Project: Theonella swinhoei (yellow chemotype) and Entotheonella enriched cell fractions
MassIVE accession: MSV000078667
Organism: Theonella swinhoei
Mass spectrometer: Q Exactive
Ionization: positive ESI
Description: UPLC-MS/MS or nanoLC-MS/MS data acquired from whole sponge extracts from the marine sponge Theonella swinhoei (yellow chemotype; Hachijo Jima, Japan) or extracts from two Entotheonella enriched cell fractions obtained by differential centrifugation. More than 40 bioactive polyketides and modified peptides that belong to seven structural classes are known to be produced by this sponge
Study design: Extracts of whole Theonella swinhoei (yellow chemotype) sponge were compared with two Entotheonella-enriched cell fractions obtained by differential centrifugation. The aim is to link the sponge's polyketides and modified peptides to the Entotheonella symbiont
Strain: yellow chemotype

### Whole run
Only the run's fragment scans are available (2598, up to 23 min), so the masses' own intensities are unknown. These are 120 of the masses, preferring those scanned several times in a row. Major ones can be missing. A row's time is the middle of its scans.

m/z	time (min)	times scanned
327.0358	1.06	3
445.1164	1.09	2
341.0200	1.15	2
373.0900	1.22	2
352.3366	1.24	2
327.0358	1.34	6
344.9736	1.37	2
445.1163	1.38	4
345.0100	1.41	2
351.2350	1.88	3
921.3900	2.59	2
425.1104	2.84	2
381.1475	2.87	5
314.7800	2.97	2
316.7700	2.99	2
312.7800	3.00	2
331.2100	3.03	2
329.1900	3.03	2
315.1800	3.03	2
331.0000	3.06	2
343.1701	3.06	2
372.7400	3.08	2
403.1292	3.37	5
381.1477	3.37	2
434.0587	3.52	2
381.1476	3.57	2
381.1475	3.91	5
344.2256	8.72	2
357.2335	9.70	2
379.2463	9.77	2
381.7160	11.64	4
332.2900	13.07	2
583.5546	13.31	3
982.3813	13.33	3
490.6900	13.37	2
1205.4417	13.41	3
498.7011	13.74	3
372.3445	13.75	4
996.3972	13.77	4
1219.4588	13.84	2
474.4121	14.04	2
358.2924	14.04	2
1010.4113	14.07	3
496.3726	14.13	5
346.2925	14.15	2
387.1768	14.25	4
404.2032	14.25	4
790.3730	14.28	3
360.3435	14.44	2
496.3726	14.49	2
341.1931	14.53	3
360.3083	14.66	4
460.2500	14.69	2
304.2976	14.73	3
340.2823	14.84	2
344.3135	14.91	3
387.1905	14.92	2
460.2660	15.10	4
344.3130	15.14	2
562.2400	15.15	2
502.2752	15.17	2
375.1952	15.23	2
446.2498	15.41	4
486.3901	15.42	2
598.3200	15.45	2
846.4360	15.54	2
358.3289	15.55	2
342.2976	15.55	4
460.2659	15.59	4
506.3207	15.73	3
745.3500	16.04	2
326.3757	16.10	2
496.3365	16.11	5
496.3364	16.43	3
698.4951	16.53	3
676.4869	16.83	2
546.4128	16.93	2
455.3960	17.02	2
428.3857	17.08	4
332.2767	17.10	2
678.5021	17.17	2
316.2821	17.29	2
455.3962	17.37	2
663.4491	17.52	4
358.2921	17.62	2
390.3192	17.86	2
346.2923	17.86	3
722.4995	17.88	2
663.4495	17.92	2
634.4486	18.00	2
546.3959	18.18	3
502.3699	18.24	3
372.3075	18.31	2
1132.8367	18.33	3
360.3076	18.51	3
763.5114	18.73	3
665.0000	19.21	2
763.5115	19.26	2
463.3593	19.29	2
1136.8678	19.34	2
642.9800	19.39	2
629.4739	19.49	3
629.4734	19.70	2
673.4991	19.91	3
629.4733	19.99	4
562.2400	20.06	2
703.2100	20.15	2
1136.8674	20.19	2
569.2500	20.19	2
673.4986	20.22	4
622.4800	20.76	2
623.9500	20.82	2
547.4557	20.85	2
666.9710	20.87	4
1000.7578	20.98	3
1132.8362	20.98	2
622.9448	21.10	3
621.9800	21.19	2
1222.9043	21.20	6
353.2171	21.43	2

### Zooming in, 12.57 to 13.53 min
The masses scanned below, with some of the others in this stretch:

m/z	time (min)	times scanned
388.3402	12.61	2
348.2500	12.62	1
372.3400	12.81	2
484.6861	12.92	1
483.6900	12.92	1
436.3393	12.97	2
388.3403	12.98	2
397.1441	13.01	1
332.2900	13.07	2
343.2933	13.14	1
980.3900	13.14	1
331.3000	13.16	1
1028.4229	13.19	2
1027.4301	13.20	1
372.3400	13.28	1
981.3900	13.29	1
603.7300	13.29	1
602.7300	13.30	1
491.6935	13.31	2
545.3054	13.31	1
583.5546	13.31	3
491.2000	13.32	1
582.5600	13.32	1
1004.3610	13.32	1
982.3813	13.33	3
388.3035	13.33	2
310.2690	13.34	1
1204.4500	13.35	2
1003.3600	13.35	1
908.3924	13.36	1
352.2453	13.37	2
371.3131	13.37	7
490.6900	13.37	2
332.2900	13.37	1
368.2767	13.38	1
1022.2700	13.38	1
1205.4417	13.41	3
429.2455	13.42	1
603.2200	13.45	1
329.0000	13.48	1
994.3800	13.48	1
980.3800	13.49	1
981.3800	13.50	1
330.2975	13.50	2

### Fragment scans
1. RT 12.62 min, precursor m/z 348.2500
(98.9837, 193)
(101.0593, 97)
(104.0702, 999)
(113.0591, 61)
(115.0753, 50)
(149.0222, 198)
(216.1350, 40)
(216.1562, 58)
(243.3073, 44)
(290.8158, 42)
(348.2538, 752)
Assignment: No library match. Tentative formulas, best first: C21H34NO3+ 0.56. The first would be C21H33NO3 as [M+H]+. Fragments with one fitting formula: 115.0753 C6H11O2+, 113.0591 C6H9O2+, 104.0702 C4H10NO2+, 101.0593 C5H9O2+.

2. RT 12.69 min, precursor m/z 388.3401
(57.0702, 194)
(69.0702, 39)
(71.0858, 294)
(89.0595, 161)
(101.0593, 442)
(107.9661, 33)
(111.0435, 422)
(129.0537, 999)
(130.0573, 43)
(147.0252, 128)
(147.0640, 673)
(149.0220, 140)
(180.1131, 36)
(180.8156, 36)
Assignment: Fragment formulas: 147.0640 C6H11O4+, 129.0537 C6H9O3+. Likely Di(2-ethylhexyl) adipate, CCCCC(CC)COC(=O)CCCCC(=O)OCC(CC)CCCC (C22H42O4, [M+NH4]+).
Structure candidates for C22H42O4 [M+NH4]+, most likely first: 0.77 Di(2-ethylhexyl) adipate, CCCCC(CC)COC(=O)CCCCC(=O)OCC(CC)CCCC; 0.23 none of these

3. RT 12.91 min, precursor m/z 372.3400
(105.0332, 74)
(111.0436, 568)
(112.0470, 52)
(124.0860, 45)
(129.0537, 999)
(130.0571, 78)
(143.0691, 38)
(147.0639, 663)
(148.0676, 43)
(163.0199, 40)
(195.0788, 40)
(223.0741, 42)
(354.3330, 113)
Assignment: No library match. No confident formula. Fragments with one fitting formula: 129.0537 C6H9O3+, 111.0436 C6H7O2+.

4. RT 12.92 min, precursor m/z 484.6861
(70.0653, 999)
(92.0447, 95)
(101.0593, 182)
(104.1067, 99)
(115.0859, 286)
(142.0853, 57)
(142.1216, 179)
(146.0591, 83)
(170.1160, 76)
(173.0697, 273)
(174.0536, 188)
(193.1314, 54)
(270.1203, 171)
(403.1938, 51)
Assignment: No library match. No confident formula. Fragments with one fitting formula: 142.0853 C7H12NO2+, 115.0859 C5H11N2O+, 104.1067 C5H14NO+, 101.0593 C5H9O2+, 70.0653 C4H8N+. Often a marker: 70.0653 (proline immonium); isomers are possible.

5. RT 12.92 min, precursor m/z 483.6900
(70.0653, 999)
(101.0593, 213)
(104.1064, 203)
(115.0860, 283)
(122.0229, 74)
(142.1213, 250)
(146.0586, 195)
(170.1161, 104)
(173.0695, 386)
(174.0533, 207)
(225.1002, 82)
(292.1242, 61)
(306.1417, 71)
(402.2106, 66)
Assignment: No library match. No confident formula. Fragments with one fitting formula: 115.0860 C5H11N2O+, 104.1064 C5H14NO+, 101.0593 C5H9O2+, 70.0653 C4H8N+. Often a marker: 104.1064 (choline), 70.0653 (proline immonium); isomers are possible.

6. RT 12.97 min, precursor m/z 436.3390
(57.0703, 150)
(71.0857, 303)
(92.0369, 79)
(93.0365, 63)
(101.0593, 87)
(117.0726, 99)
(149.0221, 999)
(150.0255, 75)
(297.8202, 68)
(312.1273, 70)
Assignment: [M+NH4]+ of C26H42O4; probably Diisononyl phthalate, CC(C)CCCCCCOC(=O)c1ccccc1C(=O)OCCCCCCC(C)C or a near isomer. Likely class: Benzene and substituted derivatives.
Structure candidates for C26H42O4 [M+NH4]+, most likely first: 0.39 Diisononyl phthalate, CC(C)CCCCCCOC(=O)c1ccccc1C(=O)OCCCCCCC(C)C; 0.06 Bis(3,5,5-trimethylhexyl) phthalate, CC(CCOC(=O)c1ccccc1C(=O)OCCC(C)CC(C)(C)C)CC(C)(C)C; 0.04 Dinonyl phthalate, CCCCCCCCCOC(=O)c1ccccc1C(=O)OCCCCCCCCC; 0.51 none of these

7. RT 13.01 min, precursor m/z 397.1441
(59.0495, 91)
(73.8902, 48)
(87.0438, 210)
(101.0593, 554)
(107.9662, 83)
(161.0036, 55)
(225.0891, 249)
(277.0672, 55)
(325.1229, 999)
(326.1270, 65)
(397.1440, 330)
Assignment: Fragments: 325.1229 C20H21O2S+, 225.0891 C15H13O2+, 101.0593 C5H9O2+, 87.0438 C4H7O2+. Best formula C23H24O4S as [M+H]+; not identified further.

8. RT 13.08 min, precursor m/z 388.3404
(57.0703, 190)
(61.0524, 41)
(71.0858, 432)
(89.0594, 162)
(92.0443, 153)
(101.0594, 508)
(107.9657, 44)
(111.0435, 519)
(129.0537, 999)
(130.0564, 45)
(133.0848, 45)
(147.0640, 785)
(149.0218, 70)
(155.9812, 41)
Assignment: Fragments: 147.0640 C6H11O4+, 129.0537 C6H9O3+, 111.0435 C6H7O2+. Likely Di(2-ethylhexyl) adipate, CCCCC(CC)COC(=O)CCCCC(=O)OCC(CC)CCCC (C22H42O4, [M+NH4]+).
Structure candidates for C22H42O4 [M+NH4]+, most likely first: 0.77 Di(2-ethylhexyl) adipate, CCCCC(CC)COC(=O)CCCCC(=O)OCC(CC)CCCC; 0.23 none of these

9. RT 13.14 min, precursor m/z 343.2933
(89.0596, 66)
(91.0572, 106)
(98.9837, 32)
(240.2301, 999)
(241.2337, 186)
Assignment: [M]+ of C19H39N2O3. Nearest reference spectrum Lauramidopropyl betaine, CCCCCCCCCCCC(=O)NCCC[N+](C)(C)CC(=O)O; the fit is partial, so an isomer is as likely. The spectrum does not place double bonds or branches.

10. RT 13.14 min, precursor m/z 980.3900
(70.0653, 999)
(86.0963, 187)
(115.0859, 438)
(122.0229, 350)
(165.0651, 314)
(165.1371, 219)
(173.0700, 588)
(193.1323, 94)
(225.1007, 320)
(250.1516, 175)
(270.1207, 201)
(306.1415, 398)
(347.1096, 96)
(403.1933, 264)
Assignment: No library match. No confident formula. Fragments with one fitting formula: 165.1371 C10H17N2+, 115.0859 C5H11N2O+, 86.0963 C5H12N+, 70.0653 C4H8N+. Often a marker: 86.0963 (leucine or isoleucine immonium), 70.0653 (proline immonium); isomers are possible.

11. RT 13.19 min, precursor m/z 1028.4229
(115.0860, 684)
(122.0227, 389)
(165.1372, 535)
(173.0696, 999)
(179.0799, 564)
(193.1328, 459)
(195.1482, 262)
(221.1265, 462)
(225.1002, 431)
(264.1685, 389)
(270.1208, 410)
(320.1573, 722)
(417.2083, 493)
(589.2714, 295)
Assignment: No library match. No confident formula. Fragments with one fitting formula: 165.1372 C10H17N2+, 115.0860 C5H11N2O+.

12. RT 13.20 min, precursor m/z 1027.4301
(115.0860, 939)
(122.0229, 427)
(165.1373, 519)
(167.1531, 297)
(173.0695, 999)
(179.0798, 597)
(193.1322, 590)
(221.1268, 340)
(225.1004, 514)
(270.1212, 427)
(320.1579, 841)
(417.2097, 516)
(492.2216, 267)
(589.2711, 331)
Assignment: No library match. No confident formula. Fragments with one fitting formula: 167.1531 C10H19N2+, 165.1373 C10H17N2+, 115.0860 C5H11N2O+.

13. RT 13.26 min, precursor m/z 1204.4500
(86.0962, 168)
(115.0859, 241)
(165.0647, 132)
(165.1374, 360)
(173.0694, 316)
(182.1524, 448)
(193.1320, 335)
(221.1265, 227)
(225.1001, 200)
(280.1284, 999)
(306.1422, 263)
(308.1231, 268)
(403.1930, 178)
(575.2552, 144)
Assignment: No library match. No confident formula. Fragments with one fitting formula: 165.1374 C10H17N2+, 115.0859 C5H11N2O+, 86.0962 C5H12N+. Often a marker: 86.0962 (leucine or isoleucine immonium); isomers are possible.

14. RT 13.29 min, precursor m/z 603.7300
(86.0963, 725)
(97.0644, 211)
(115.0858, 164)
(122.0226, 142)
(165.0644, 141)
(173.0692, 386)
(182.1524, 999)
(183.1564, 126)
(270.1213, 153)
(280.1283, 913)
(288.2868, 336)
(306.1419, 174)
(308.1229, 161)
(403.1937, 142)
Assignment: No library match. No confident formula. Fragments with one fitting formula: 115.0858 C5H11N2O+, 97.0644 C6H9O+, 86.0963 C5H12N+. Often a marker: 86.0963 (leucine or isoleucine immonium); isomers are possible.

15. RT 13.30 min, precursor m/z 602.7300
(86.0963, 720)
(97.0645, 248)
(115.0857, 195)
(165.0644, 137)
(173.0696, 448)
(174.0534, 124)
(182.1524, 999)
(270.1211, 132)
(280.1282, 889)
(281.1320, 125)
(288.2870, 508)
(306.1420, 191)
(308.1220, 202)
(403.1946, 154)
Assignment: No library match. No confident formula. Fragments with one fitting formula: 115.0857 C5H11N2O+, 97.0645 C6H9O+, 86.0963 C5H12N+. Often a marker: 86.0963 (leucine or isoleucine immonium); isomers are possible.

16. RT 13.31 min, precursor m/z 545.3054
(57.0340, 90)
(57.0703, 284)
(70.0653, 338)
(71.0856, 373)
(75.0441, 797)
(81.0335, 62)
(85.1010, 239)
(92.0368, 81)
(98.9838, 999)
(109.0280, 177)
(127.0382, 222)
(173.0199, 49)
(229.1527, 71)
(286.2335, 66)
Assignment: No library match. No confident formula. Fragments with one fitting formula: 85.1010 C6H13+, 75.0441 C3H7O2+, 71.0856 C5H11+, 70.0653 C4H8N+, 57.0703 C4H9+. Often a marker: 70.0653 (proline immonium); isomers are possible.

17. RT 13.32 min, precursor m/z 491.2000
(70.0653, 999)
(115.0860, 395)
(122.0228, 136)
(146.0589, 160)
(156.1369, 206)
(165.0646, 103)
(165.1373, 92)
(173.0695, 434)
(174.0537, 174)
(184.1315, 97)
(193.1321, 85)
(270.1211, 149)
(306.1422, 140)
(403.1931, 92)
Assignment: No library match. Tentative formulas, best first: C25H35N2O4S2+ 0.41. Fragments with one fitting formula: 165.1373 C10H17N2+, 115.0860 C5H11N2O+, 70.0653 C4H8N+. Often a marker: 70.0653 (proline immonium); isomers are possible.

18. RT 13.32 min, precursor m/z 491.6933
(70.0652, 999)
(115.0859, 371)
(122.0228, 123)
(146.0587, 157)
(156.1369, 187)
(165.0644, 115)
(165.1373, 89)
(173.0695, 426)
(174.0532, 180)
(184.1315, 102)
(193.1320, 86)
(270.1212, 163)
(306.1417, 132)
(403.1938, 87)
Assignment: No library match. No confident formula. Fragments with one fitting formula: 165.1373 C10H17N2+, 115.0859 C5H11N2O+, 70.0652 C4H8N+. Often a marker: 70.0652 (proline immonium); isomers are possible.

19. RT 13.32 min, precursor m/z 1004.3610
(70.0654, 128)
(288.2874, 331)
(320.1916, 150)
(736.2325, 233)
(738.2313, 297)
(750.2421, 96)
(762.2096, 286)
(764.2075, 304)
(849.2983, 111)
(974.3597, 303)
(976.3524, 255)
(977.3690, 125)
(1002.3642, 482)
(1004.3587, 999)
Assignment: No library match. No confident formula. Fragments with one fitting formula: 70.0654 C4H8N+. Often a marker: 70.0654 (proline immonium); isomers are possible.

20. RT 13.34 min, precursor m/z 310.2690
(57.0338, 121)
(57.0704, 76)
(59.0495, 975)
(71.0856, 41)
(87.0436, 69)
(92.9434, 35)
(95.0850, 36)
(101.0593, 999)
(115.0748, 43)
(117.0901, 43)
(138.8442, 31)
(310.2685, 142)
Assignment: Ion formula probably C17H37NNaO2+. Another ion of the same compound would help confirm this.

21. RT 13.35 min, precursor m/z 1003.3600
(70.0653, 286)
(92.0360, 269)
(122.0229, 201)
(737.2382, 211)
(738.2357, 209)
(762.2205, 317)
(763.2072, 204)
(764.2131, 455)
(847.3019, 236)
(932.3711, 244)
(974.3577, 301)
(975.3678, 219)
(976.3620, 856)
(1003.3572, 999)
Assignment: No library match. No confident formula. Precursor loses CO to 975.3678. Fragments with one fitting formula: 70.0653 C4H8N+. Often a marker: 70.0653 (proline immonium); isomers are possible.

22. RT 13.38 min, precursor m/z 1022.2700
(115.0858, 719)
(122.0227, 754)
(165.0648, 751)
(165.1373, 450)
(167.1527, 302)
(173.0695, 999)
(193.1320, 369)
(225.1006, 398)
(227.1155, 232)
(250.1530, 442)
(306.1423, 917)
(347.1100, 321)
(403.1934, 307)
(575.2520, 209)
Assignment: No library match. No confident formula. Fragments with one fitting formula: 167.1527 C10H19N2+, 165.1373 C10H17N2+, 115.0858 C5H11N2O+.

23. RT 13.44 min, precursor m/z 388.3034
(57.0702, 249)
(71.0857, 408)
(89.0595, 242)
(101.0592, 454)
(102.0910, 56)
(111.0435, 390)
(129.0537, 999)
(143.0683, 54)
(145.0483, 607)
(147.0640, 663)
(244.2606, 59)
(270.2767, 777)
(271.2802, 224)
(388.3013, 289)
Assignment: Ion formula probably C21H42NO5+. This spectrum alone may not be enough to confirm it.

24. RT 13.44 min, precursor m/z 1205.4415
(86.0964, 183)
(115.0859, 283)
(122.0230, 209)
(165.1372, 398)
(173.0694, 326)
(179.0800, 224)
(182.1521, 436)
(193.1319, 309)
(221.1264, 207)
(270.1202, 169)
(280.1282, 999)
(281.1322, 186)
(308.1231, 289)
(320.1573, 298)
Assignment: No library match. No confident formula. Fragments with one fitting formula: 165.1372 C10H17N2+, 115.0859 C5H11N2O+, 86.0964 C5H12N+. Often a marker: 86.0964 (leucine or isoleucine immonium); isomers are possible.

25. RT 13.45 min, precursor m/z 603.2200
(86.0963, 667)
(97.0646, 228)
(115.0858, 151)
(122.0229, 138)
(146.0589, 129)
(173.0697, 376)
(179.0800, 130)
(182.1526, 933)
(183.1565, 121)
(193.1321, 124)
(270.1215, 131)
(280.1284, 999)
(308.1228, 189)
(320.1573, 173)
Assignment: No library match. No confident formula. Fragments with one fitting formula: 115.0858 C5H11N2O+, 97.0646 C6H9O+, 86.0963 C5H12N+. Often a marker: 86.0963 (leucine or isoleucine immonium); isomers are possible.

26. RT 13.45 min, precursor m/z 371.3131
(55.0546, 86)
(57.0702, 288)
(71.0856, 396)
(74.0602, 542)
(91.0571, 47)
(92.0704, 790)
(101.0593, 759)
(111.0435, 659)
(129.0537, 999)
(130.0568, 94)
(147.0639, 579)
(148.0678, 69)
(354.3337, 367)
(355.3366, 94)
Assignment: Composition C22H43O4+; not identified further.

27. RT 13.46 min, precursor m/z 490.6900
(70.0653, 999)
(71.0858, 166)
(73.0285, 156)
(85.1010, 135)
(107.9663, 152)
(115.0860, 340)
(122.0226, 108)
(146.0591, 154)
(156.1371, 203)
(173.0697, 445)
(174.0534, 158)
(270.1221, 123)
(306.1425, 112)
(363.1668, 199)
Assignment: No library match. No confident formula. Fragments with one fitting formula: 115.0860 C5H11N2O+, 85.1010 C6H13+, 73.0285 C3H5O2+, 71.0858 C5H11+, 70.0653 C4H8N+. Often a marker: 70.0653 (proline immonium); isomers are possible.

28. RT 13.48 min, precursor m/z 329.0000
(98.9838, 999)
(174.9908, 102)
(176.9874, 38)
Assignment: C10H14KN2O4S2+; most likely C10H14N2O4S2 as [M+K]+. No structure assigned. Likely class: Benzene and substituted derivatives.

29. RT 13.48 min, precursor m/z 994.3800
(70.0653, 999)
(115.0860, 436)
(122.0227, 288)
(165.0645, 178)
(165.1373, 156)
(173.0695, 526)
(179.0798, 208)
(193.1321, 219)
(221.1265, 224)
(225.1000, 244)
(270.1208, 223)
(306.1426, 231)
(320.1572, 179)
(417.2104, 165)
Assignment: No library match. No confident formula. Fragments with one fitting formula: 165.1373 C10H17N2+, 115.0860 C5H11N2O+, 70.0653 C4H8N+. Often a marker: 70.0653 (proline immonium); isomers are possible.

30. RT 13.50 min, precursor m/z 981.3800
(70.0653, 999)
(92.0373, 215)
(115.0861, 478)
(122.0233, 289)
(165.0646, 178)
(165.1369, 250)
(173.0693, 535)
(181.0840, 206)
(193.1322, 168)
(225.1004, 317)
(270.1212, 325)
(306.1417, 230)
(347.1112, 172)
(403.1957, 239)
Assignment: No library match. No confident formula. Fragments with one fitting formula: 165.1369 C10H17N2+, 115.0861 C5H11N2O+, 70.0653 C4H8N+. Often a marker: 70.0653 (proline immonium); isomers are possible.

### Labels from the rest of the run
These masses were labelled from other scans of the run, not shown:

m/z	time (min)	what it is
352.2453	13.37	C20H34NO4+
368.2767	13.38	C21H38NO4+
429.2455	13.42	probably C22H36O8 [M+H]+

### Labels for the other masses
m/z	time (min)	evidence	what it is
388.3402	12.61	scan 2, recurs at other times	likely Di(2-ethylhexyl) adipate, C22H42O4 [M+NH4]+, usually a lab contaminant (perhaps background, or a peak's tail)
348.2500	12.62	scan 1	unknown
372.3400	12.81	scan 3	unknown
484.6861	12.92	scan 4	unknown
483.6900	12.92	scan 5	unknown
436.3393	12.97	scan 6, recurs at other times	likely Diisononyl phthalate or an isomer, C26H42O4 [M+NH4]+, usually a lab contaminant (perhaps background, or a peak's tail)
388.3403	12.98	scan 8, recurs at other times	likely Di(2-ethylhexyl) adipate, C22H42O4 [M+NH4]+, usually a lab contaminant (perhaps background, or a peak's tail)
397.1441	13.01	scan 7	probably C23H24O4S [M+H]+
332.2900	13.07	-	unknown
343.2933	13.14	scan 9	tentatively Lauramidopropyl betaine or an isomer, C19H39N2O3 [M]+, usually a lab contaminant
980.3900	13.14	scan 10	unknown
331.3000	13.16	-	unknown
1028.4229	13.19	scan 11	unknown
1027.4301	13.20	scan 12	unknown
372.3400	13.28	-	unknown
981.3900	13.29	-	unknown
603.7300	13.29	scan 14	unknown
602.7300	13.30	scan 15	unknown
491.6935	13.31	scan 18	unknown
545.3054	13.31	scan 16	unknown
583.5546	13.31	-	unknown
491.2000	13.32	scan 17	unknown
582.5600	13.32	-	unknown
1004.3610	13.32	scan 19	unknown
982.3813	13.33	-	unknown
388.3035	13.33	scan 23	tentatively C21H42NO5+
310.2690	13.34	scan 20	tentatively C17H37NNaO2+
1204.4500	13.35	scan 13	unknown
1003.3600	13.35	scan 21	unknown
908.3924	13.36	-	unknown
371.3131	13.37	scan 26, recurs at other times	C22H43O4+ (perhaps background, or a peak's tail)
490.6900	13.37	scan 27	unknown
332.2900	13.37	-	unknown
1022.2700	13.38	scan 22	unknown
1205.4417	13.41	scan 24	unknown
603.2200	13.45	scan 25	unknown
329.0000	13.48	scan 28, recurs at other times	probably C10H14N2O4S2 [M+K]+ (perhaps background, or a peak's tail)
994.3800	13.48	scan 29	unknown
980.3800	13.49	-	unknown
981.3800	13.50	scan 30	unknown
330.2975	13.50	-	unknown